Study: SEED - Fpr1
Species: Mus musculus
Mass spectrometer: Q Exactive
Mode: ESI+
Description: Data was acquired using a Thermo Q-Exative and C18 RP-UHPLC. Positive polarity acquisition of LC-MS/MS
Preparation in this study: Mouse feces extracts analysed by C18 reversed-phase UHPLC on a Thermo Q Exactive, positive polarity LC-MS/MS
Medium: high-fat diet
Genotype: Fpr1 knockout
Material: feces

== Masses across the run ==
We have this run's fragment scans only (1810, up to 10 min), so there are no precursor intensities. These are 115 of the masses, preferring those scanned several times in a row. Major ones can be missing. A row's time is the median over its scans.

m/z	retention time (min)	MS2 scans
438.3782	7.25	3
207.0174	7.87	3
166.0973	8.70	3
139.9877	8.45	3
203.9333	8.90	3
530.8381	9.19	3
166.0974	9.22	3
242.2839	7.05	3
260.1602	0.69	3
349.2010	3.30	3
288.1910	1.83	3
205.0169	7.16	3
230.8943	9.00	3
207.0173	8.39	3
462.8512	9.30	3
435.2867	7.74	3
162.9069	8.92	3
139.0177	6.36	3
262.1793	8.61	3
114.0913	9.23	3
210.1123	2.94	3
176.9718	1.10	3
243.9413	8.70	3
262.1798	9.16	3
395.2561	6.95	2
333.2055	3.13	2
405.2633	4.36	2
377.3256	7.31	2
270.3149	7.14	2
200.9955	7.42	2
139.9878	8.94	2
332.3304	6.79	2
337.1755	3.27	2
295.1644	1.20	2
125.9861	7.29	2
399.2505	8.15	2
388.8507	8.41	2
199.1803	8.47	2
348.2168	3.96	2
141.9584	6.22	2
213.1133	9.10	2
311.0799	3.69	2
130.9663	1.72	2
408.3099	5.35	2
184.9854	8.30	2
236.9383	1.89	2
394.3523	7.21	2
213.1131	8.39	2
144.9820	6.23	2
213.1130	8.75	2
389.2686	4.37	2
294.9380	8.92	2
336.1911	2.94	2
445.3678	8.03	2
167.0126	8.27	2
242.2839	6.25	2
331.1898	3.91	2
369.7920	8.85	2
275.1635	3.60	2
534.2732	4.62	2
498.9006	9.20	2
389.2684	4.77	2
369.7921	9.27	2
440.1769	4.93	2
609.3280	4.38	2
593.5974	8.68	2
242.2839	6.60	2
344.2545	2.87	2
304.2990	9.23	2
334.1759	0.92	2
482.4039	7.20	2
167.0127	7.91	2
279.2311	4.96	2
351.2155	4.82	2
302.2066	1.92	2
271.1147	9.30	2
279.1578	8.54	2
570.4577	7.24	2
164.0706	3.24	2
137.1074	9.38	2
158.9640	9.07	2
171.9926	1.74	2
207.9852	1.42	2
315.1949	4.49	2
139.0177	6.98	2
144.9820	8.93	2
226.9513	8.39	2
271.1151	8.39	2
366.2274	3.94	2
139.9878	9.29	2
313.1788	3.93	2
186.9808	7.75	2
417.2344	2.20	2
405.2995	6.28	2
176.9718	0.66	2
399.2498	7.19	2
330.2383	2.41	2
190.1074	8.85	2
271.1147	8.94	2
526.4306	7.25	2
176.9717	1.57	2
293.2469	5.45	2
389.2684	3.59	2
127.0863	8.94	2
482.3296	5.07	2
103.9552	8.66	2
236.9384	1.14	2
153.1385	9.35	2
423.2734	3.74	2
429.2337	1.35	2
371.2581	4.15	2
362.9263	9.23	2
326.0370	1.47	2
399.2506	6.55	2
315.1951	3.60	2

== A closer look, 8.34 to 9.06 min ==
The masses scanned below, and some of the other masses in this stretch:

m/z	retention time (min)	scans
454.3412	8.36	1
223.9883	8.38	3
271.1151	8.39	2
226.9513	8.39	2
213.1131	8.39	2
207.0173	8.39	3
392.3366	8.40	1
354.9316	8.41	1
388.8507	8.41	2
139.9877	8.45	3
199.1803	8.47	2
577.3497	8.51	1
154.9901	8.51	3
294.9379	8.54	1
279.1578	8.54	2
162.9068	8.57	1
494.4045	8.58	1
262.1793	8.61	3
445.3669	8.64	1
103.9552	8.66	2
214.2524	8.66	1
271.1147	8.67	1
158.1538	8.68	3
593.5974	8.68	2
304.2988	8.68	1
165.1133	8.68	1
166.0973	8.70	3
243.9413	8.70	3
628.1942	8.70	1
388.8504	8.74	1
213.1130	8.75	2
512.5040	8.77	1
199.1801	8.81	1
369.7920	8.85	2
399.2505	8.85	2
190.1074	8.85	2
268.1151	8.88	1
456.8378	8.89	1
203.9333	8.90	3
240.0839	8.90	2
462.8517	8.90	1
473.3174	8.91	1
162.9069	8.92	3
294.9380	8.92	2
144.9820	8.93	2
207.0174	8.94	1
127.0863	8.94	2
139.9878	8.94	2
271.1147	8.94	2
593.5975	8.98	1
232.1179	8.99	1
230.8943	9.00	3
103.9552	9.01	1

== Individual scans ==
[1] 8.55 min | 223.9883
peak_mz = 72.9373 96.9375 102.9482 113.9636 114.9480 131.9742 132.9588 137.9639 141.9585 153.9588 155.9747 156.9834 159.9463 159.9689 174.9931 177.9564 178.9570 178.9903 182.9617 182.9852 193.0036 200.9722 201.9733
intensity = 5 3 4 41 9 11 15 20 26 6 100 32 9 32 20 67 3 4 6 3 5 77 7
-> Likely inorganic or metal-containing ion.

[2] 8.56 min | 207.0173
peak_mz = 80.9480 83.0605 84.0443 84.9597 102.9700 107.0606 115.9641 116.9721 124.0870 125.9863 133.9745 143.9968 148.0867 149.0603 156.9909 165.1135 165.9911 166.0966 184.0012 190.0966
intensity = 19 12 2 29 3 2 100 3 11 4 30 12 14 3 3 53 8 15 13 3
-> Fragments with one fitting formula: 83.0605 C4H7N2+.

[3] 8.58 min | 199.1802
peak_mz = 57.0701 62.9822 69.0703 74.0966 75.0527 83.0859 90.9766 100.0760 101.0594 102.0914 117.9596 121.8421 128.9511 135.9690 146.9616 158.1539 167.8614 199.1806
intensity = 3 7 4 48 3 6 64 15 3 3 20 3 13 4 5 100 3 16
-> Ion formula probably C11H23N2O+.
Annotated peaks:
  74.0966 C4H12N+ (loss of C7H11NO)
  83.0859 C6H11+ (loss of C5H12N2O)
  100.0760 C5H10NO+ (loss of C6H13N)
  158.1539 C9H20NO+ (loss of C2H3N)
  199.1806 C11H23N2O+ (precursor)

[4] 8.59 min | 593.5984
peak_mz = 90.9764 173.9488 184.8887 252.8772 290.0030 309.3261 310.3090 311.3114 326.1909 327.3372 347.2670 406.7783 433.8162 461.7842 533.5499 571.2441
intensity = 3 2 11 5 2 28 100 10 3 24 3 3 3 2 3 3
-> Ion formula probably C38H77N2O2+. The call may need more than this one scan.

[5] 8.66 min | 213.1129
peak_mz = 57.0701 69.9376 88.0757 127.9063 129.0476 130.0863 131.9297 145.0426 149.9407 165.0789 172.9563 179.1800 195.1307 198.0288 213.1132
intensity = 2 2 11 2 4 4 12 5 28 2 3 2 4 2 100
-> Fragments with one fitting formula: 88.0757 C4H10NO+, 57.0701 C4H9+.

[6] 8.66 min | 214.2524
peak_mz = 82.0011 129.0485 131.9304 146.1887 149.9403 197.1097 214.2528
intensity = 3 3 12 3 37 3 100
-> Ion formula probably C14H32N+.

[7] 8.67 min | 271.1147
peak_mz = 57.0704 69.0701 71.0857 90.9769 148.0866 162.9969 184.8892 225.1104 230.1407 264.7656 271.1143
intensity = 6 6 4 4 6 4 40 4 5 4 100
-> Fragments with one fitting formula: 148.0866 C8H10N3+, 71.0857 C5H11+, 69.0701 C5H9+, 57.0704 C4H9+.

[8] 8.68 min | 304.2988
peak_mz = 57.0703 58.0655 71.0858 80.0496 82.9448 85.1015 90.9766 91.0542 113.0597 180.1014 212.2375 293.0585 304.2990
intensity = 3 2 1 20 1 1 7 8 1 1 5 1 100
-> Tentatively Benzododecinium, CCCCCCCCCCCC[N+](C)(C)Cc1ccccc1 or a related isomer (C21H38N, [M]+).
Annotated peaks:
  57.0703 C4H9+
  58.0655 C3H8N+
  80.0496 C5H6N+
  91.0542 C7H7+
  212.2375 C14H30N+ (loss of C7H8)
  304.2990 C21H38N+ (precursor)

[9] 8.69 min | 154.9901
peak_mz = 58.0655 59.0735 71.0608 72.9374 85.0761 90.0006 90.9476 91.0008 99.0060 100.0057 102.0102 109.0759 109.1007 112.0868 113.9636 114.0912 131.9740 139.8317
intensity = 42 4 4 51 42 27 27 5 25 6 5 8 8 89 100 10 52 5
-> Likely iron adduct ion: FeC4H7N2O+.

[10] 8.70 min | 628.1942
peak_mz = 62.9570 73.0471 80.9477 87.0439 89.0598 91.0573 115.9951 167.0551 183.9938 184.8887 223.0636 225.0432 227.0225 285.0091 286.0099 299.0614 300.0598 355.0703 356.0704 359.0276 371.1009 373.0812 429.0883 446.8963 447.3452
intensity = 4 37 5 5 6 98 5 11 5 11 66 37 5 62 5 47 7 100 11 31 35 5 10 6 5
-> Likely siloxane background ion.

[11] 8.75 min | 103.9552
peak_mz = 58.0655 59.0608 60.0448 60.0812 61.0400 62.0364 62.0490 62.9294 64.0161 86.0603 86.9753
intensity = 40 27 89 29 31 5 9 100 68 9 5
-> Unknown.

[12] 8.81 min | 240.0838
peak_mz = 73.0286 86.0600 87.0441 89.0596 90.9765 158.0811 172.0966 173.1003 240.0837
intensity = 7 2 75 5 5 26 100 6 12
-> Ion formula probably C9H15NNaO5+. Another ion of the same compound would help confirm this.
Annotated peaks:
  73.0286 C3H5O2+ (loss of C6H10NNaO3)
  87.0441 C4H7O2+ (loss of C5H8NNaO3)
  89.0596 C4H9O2+ (loss of C5H6NNaO3)
  158.0811 C7H12NO3+ (loss of C2H3NaO2)
  172.0966 C8H14NO3+ (loss of CHNaO2)
  240.0837 C9H15NNaO5+ (precursor)

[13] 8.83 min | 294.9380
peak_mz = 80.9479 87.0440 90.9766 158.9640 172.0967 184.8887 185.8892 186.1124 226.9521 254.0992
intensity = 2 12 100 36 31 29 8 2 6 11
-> Likely salt cluster ion.

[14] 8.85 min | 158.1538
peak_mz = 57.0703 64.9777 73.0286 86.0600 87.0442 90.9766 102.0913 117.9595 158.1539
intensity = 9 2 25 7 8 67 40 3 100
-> Ion formula probably C9H20NO+.

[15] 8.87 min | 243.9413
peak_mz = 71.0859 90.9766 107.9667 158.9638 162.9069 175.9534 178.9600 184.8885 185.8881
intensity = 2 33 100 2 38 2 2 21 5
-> Likely inorganic or metal-containing ion.

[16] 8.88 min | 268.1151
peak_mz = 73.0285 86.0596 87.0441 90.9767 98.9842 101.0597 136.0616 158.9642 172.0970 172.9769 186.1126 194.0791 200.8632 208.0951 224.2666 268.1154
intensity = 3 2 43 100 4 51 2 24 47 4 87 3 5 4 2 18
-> Ion formula probably C11H19NNaO5+. Another ion of the same compound would help confirm this.
Annotated peaks:
  87.0441 C4H7O2+ (loss of C7H12NNaO3)
  101.0597 C5H9O2+ (loss of C6H10NNaO3)
  172.0970 C8H14NO3+ (loss of C3H5NaO2)
  186.1126 C9H16NO3+ (loss of C2H3NaO2)
  208.0951 C9H15NNaO3+ (loss of C2H4O2)
  268.1154 C11H19NNaO5+ (precursor)

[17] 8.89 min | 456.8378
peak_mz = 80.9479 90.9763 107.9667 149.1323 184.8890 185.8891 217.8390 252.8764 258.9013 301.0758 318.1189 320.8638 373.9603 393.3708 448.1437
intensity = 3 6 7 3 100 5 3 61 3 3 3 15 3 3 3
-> Likely inorganic or metal-containing ion.

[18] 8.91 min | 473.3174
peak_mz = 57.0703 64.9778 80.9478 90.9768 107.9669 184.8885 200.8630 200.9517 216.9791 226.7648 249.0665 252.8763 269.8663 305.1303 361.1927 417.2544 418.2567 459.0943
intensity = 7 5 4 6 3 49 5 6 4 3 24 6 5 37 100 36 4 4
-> Ion C29H46O3P+, likely [M+H]+ of C29H45O3P; structure open.
Annotated peaks:
  57.0703 C4H9+
  249.0665 C13H14O3P+
  305.1303 C17H22O3P+ (loss of C12H24)
  361.1927 C21H30O3P+ (loss of C8H16)
  417.2544 C25H38O3P+ (loss of C4H8)
Candidates for C29H45O3P [M+H]+, with the chance of each:
  CC(C)(C)c1ccc(OP(C)(=O)Oc2ccc(C(C)(C)C)cc2C(C)(C)C)c(C(C)(C)C)c1: 0.25
  bis(2,4-ditert-butylphenyl) methyl phosphite, COP(Oc1ccc(C(C)(C)C)cc1C(C)(C)C)Oc1ccc(C(C)(C)C)cc1C(C)(C)C: 0.14
  Cc1cc(C(C)(C)C)c(OP(O)Oc2ccc(C(C)(C)C)cc2C(C)(C)C)c(C(C)(C)C)c1: 0.11
  none of these: 0.50

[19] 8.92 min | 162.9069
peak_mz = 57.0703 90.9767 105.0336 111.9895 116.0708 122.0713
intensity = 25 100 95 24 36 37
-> Likely inorganic or metal-containing ion. A better scan would help confirm this.

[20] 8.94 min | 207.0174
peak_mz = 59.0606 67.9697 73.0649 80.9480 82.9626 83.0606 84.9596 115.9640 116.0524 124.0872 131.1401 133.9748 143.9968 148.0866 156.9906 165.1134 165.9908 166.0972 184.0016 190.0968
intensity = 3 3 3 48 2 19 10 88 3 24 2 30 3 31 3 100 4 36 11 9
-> Fragments with one fitting formula: 83.0606 C4H7N2+.

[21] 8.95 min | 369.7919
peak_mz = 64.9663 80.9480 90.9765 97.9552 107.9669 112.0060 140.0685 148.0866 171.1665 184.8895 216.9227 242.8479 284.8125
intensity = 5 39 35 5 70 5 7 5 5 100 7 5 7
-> Likely inorganic or metal-containing ion.

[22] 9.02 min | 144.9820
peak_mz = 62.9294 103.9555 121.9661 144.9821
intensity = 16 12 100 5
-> Likely inorganic or metal-containing ion.

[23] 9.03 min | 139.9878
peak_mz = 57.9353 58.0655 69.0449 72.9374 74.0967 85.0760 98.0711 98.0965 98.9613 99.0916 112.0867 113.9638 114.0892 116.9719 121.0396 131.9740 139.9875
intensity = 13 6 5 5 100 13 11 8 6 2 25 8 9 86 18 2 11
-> Unassigned.

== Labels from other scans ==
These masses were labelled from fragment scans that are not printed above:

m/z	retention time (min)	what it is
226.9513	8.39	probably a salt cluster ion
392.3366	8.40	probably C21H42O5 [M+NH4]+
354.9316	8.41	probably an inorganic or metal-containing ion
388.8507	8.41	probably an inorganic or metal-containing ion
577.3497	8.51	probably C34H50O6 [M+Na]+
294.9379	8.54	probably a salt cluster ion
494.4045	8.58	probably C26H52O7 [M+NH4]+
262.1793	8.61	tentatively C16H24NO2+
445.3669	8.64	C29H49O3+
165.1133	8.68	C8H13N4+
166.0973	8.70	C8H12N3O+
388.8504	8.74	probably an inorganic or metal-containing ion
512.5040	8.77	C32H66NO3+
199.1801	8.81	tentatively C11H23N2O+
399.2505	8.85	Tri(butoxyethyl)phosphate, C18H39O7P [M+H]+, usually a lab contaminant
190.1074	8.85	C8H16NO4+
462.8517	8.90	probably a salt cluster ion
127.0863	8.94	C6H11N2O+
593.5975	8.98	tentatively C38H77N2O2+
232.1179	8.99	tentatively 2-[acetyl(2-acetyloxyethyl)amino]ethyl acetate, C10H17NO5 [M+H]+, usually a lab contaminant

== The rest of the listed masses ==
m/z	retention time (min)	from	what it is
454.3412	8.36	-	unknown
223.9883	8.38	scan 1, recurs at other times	probably an inorganic or metal-containing ion (perhaps background, or a peak's tail)
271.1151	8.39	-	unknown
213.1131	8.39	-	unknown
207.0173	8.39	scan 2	unknown
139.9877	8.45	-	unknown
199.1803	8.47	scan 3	tentatively C11H23N2O+
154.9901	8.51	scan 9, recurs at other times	probably an iron adduct ion (perhaps background, or a peak's tail)
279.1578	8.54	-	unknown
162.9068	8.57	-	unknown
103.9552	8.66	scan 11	unknown
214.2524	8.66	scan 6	tentatively C14H32N+
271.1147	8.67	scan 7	unknown
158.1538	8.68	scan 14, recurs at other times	tentatively C9H20NO+ (perhaps background, or a peak's tail)
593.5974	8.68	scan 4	tentatively C38H77N2O2+
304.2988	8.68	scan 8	tentatively Benzododecinium or an isomer, C21H38N [M]+, usually a lab contaminant
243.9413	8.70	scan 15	probably an inorganic or metal-containing ion
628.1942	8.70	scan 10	probably a siloxane background ion
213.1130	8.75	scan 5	unknown
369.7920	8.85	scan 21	probably an inorganic or metal-containing ion
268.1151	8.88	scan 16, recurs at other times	tentatively C11H19NNaO5+ (perhaps background, or a peak's tail)
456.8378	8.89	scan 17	probably an inorganic or metal-containing ion
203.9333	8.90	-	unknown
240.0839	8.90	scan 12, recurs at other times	tentatively C9H15NNaO5+ (perhaps background, or a peak's tail)
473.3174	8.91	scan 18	probably C29H45O3P [M+H]+
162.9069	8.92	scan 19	probably an inorganic or metal-containing ion
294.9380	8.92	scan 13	probably a salt cluster ion
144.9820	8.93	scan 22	probably an inorganic or metal-containing ion
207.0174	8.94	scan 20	unknown
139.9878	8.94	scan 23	unknown
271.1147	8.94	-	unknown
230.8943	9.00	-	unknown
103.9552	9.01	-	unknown